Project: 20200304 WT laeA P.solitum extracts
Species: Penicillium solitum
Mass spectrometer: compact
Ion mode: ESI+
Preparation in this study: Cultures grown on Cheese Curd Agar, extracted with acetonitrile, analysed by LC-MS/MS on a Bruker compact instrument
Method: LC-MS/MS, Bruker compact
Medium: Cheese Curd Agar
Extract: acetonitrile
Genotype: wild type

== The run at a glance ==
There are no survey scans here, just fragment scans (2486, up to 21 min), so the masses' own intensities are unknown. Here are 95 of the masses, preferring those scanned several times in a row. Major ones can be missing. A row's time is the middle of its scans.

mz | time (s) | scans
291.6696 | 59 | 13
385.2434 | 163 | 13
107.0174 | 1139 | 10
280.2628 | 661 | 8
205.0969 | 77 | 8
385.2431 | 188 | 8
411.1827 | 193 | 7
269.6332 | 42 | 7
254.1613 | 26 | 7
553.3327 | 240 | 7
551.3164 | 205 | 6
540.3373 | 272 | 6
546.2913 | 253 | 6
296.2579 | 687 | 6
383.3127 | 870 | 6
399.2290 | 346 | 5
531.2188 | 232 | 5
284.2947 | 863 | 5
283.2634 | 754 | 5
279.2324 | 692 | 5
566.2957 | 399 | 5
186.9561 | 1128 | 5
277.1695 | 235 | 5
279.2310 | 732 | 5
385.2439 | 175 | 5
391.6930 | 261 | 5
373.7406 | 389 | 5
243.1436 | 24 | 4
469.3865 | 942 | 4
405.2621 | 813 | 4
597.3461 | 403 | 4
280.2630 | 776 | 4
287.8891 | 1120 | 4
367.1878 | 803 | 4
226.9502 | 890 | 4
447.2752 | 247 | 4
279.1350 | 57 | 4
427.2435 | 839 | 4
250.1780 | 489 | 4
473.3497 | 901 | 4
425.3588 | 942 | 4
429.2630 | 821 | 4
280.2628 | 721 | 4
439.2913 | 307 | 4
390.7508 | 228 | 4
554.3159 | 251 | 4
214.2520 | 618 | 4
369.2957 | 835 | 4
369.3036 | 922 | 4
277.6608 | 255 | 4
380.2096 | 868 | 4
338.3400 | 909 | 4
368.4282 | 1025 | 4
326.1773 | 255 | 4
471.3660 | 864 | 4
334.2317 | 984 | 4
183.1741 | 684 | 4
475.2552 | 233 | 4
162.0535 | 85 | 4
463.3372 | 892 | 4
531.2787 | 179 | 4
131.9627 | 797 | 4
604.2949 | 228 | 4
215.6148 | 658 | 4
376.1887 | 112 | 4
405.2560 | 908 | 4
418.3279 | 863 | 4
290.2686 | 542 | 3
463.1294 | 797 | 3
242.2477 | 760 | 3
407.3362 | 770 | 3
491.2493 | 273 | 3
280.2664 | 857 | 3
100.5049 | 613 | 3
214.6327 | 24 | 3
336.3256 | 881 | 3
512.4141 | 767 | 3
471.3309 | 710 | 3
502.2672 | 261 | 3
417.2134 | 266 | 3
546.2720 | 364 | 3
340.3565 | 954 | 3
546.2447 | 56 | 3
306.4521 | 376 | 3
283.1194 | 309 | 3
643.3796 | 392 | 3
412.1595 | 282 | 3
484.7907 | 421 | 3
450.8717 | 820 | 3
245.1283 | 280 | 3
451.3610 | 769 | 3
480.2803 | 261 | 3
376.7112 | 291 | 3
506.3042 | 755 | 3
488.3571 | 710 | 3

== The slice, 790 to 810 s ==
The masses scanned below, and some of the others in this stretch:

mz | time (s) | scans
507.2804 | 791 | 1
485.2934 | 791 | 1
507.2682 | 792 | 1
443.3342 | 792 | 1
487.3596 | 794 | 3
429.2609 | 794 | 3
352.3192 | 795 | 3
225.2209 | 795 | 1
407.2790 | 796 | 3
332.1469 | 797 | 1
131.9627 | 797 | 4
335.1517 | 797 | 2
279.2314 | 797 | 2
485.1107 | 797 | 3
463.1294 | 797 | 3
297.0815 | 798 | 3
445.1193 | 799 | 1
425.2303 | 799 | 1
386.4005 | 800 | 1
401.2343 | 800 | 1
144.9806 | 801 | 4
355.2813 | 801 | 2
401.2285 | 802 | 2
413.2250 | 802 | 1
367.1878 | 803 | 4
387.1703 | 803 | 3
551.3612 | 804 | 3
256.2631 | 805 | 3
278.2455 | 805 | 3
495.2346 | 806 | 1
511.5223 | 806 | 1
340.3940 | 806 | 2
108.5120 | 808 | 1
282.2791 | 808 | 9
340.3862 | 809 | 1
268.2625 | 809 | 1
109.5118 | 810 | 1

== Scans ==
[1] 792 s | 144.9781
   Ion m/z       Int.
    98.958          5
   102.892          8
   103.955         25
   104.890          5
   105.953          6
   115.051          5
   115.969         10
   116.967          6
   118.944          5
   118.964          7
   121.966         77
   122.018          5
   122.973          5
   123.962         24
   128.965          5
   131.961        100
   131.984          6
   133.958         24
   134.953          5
Reads as inorganic or metal-containing ion.

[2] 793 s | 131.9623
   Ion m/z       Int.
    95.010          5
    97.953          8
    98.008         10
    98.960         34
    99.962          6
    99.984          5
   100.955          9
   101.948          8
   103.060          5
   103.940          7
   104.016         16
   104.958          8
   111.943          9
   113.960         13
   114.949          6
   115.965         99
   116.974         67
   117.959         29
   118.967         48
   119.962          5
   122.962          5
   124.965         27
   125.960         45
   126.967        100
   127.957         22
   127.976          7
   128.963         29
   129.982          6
Reads as inorganic or metal-containing ion.

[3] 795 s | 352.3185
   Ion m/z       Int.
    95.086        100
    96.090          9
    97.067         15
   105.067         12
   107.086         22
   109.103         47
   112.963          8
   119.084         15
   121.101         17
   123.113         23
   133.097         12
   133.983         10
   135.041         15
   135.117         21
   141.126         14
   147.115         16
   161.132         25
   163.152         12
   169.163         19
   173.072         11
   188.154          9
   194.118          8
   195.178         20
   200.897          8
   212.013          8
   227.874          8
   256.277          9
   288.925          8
Tentative composition C22H42NO2+.
Peak assignments:
m/z 95.086 C7H11+
m/z 107.086 C8H11+
m/z 109.103 C8H13+
m/z 119.084 C9H11+
m/z 121.101 C9H13+
m/z 135.117 C10H15+
m/z 141.126 C9H17O+
m/z 147.115 C11H15+
m/z 161.132 C12H17+

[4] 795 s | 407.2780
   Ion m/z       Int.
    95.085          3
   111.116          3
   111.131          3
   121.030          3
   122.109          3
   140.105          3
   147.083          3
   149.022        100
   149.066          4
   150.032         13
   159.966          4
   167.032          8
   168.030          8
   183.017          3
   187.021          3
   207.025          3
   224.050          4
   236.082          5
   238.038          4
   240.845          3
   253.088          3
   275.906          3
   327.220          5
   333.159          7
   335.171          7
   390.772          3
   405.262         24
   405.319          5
Tentative composition C24H39O5+.
Peak assignments:
m/z 149.022 C8H5O3+
m/z 327.220 C18H31O5+ loss of C6H8

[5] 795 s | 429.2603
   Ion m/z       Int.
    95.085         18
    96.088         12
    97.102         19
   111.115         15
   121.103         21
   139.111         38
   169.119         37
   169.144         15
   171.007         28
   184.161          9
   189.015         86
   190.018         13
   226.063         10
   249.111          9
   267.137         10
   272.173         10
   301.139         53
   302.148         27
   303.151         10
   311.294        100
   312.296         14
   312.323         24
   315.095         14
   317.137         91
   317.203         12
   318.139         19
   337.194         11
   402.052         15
Tentative composition C24H38NaO5+.
Peak assignments:
m/z 97.102 C7H13+
m/z 121.103 C9H13+
m/z 169.119 C8H18NaO2+
m/z 189.015 C8H6NaO4+
m/z 267.137 C16H20NaO2+
m/z 301.139 C16H22NaO4+
m/z 317.137 C16H22NaO5+

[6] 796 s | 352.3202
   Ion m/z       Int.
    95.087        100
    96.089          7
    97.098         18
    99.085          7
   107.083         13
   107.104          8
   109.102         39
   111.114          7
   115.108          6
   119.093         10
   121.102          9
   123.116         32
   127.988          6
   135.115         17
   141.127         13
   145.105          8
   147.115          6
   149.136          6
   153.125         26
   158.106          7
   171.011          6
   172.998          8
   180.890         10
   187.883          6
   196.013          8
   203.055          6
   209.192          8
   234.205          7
Ion formula C22H42NO2+; adduct and structure open.
Peak assignments:
m/z 95.087 C7H11+
m/z 109.102 C8H13+
m/z 121.102 C9H13+
m/z 123.116 C9H15+
m/z 141.127 C9H17O+
m/z 147.115 C11H15+
m/z 209.192 C14H25O+

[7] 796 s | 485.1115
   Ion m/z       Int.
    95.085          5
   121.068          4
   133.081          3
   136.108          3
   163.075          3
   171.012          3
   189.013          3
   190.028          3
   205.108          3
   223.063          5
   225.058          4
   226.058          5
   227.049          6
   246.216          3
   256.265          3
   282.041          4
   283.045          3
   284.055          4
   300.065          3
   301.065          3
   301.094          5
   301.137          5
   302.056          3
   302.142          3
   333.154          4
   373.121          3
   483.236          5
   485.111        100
Ion formula C23H21F3N2NaO3S+; adduct and structure open. Another ion of the same compound would help confirm this.
Peak assignments:
m/z 95.085 C7H11+
m/z 121.068 C5H13OS+
m/z 171.012 C7H7O3S+
m/z 485.111 C23H21F3N2NaO3S+ (precursor)

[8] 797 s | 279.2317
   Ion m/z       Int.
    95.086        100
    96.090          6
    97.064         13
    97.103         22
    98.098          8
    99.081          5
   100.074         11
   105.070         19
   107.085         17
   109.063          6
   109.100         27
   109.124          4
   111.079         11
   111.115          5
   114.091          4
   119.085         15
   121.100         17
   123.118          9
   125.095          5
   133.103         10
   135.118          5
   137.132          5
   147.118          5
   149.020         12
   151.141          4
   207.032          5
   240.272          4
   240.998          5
Ion formula C18H31O2+; adduct and structure open.
Peak assignments:
m/z 95.086 C7H11+
m/z 97.064 C6H9O+
m/z 97.103 C7H13+
m/z 99.081 C6H11O+
m/z 105.070 C8H9+
m/z 107.085 C8H11+
m/z 109.063 C7H9O+
m/z 109.100 C8H13+
m/z 111.079 C7H11O+
m/z 119.085 C9H11+
m/z 121.100 C9H13+
m/z 123.118 C9H15+
m/z 125.095 C8H13O+
m/z 133.103 C10H13+
m/z 135.118 C10H15+
m/z 137.132 C10H17+
m/z 147.118 C11H15+

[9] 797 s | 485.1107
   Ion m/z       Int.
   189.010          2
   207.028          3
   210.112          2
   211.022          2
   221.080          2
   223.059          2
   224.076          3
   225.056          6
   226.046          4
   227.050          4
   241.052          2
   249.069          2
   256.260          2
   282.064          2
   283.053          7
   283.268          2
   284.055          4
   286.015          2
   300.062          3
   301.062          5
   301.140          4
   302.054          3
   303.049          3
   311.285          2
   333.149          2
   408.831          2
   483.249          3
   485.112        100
Ion formula C23H21F3N2NaO3S+; adduct and structure open. Another ion of the same compound would help confirm this.

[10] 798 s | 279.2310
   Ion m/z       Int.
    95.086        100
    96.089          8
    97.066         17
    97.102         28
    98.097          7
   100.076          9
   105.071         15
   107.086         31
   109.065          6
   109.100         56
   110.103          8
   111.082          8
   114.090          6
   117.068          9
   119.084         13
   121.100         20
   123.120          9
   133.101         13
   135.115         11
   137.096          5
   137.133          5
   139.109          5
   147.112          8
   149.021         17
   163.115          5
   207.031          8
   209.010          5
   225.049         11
Ion formula C18H31O2+; adduct and structure open.
Peak assignments:
m/z 95.086 C7H11+
m/z 97.066 C6H9O+
m/z 97.102 C7H13+
m/z 105.071 C8H9+
m/z 107.086 C8H11+
m/z 109.065 C7H9O+
m/z 109.100 C8H13+
m/z 111.082 C7H11O+
m/z 119.084 C9H11+
m/z 121.100 C9H13+
m/z 133.101 C10H13+
m/z 135.115 C10H15+
m/z 137.096 C9H13O+
m/z 137.133 C10H17+

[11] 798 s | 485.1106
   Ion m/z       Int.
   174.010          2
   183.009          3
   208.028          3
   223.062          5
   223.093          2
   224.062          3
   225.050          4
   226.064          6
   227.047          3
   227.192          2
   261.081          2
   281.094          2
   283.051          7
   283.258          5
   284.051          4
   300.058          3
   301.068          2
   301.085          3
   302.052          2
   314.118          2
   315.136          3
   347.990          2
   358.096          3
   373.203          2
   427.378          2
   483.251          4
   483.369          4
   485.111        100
Ion formula C23H21F3N2NaO3S+; adduct and structure open. Another ion of the same compound would help confirm this.

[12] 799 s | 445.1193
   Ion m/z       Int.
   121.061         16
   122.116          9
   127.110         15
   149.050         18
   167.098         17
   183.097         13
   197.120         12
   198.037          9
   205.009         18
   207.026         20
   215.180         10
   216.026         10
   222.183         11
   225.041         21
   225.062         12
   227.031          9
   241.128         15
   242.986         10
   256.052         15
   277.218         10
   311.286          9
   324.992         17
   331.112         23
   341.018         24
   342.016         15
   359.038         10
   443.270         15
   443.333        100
Tentative composition C23H20F3N2O2S+. Another ion of the same compound would help confirm this.
Peak assignments:
m/z 127.110 C8H15O+
m/z 149.050 C8H6FN2+
m/z 242.986 C9H2F3N2OS+
m/z 341.018 C17H7F2N2O2S+
m/z 342.016 C18H7F3NOS+
m/z 359.038 C19H10F3O2S+ loss of C4H10N2

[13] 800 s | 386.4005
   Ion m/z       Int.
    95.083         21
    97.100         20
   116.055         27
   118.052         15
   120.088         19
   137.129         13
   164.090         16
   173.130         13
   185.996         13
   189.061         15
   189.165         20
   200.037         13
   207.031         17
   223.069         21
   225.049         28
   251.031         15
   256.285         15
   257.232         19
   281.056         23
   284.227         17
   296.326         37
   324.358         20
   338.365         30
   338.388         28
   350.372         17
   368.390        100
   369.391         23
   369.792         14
Tentative composition C24H52NO2+.

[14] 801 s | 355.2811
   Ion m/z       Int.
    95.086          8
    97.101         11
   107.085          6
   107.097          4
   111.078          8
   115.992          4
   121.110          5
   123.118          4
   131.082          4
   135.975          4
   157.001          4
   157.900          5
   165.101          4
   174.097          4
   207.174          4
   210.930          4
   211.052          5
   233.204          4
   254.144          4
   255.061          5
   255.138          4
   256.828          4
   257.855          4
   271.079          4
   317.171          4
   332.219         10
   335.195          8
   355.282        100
Tentative composition C21H39O4+. This scan alone may not settle the call.

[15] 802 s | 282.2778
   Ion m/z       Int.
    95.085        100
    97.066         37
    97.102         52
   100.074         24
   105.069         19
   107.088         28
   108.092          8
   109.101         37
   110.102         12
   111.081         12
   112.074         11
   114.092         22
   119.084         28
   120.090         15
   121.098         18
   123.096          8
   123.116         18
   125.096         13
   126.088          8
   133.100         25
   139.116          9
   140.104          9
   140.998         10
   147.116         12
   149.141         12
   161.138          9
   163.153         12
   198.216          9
C18H36NO+; most likely C18H35NO as [M+H]+. No structure assigned.
Peak assignments:
m/z 95.085 C7H11+
m/z 97.066 C6H9O+
m/z 97.102 C7H13+
m/z 100.074 C5H10NO+
m/z 105.069 C8H9+
m/z 109.101 C8H13+
m/z 111.081 C7H11O+
m/z 114.092 C6H12NO+
m/z 119.084 C9H11+
m/z 123.116 C9H15+
m/z 125.096 C8H13O+
m/z 133.100 C10H13+
m/z 147.116 C11H15+

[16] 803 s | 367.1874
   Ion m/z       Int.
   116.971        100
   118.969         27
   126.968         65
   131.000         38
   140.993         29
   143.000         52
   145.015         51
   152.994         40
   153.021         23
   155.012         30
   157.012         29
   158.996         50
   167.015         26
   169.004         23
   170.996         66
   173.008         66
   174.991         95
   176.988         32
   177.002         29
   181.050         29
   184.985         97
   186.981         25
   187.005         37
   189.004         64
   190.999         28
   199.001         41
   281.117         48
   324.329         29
Reads as metal adduct ion.

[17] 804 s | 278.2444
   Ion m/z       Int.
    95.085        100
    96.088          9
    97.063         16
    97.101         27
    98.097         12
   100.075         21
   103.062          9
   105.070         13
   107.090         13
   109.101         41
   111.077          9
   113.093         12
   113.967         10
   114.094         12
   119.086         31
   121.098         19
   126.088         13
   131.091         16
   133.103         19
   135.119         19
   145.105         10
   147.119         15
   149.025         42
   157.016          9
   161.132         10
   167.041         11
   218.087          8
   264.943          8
Tentatively the lipid FA 15:0 amide of methylamine (C16H33NO, [M+Na]+). Another ion of the same compound would help confirm this.
Peak assignments:
m/z 95.085 C7H11+
m/z 97.101 C7H13+
m/z 98.097 C6H12N+
m/z 100.075 C5H10NO+
m/z 109.101 C8H13+
m/z 111.077 C5H12NaO+
m/z 126.088 C5H13NNaO+

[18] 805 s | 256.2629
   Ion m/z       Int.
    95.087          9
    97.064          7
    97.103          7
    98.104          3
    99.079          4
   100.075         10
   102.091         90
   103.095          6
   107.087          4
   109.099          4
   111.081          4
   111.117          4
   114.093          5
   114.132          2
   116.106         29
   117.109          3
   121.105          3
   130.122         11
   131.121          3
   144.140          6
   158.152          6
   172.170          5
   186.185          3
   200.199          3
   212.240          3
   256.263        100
Elutes with scan 17, and the two masses fit one molecule, C16H33NO, as [M+Na]+ there and [M+H]+ here. That would make the ion C16H34NO+.
Peak assignments:
m/z 95.087 C7H11+
m/z 97.064 C6H9O+
m/z 99.079 C6H11O+
m/z 100.075 C5H10NO+
m/z 102.091 C5H12NO+
m/z 107.087 C8H11+
m/z 111.081 C7H11O+
m/z 111.117 C8H15+
m/z 116.106 C6H14NO+
m/z 130.122 C7H16NO+
m/z 144.140 C8H18NO+
m/z 172.170 C10H22NO+ loss of C6H12
m/z 256.263 C16H34NO+ (precursor)
Chance of each structure for C16H33NO [M+H]+:
Palmitamide, CCCCCCCCCCCCCCCC(N)=O 10%
N,N-dimethyltetradecanamide, CCCCCCCCCCCCCC(=O)N(C)C 5%
N-methylpentadecanamide, CCCCCCCCCCCCCCC(=O)NC 4%
something else 81%

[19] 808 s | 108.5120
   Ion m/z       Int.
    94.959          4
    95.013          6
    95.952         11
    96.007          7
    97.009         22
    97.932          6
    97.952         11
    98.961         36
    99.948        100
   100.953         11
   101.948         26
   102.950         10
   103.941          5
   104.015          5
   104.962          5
Reads as inorganic or metal-containing ion.

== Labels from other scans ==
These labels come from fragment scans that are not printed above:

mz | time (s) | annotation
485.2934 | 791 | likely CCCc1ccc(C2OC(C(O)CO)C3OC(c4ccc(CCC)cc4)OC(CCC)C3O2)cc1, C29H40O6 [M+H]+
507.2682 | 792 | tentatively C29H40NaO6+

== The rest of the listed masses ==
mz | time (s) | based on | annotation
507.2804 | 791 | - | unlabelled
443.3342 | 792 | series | probably an ethoxylated polymer, in a series 44.026 Da apart in neutral mass
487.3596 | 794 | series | probably an ethoxylated polymer, in a series 44.026 Da apart in neutral mass
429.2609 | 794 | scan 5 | tentatively C24H38NaO5+
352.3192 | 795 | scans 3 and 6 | tentatively C22H42NO2+
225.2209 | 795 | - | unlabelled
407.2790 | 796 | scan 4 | tentatively C24H39O5+
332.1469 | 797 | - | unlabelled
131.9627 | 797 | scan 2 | probably an inorganic or metal-containing ion
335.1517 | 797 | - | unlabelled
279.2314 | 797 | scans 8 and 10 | C18H31O2+
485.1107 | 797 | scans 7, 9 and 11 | probably C23H21F3N2NaO3S+
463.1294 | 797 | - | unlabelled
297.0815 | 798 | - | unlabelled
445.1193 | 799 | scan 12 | tentatively C23H20F3N2O2S+
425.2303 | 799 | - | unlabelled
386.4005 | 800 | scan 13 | tentatively C24H52NO2+
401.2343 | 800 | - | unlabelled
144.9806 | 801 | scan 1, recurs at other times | probably an inorganic or metal-containing ion (perhaps background, or a peak's tail)
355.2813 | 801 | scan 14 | tentatively C21H39O4+
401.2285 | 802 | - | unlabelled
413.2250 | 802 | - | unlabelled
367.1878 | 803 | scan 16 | probably a metal adduct ion
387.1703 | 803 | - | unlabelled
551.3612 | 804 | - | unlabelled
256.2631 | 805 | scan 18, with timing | probably [M+H]+ of the molecule that gives 278.2455 (tentatively FA 15:0 amide of methylamine)
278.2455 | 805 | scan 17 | tentatively FA 15:0 amide of methylamine, C16H33NO [M+Na]+
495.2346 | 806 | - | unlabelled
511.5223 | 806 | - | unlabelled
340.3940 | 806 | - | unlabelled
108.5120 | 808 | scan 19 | probably an inorganic or metal-containing ion
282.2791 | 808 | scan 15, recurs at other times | probably C18H35NO [M+H]+ (perhaps background, or a peak's tail)
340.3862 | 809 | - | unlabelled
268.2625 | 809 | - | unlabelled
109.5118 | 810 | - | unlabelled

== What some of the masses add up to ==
- At 805 s, 2 masses probably come from one molecule, tentatively FA 15:0 amide of methylamine (C16H33NO): 278.2455 [M+Na]+ and 256.2631 [M+H]+.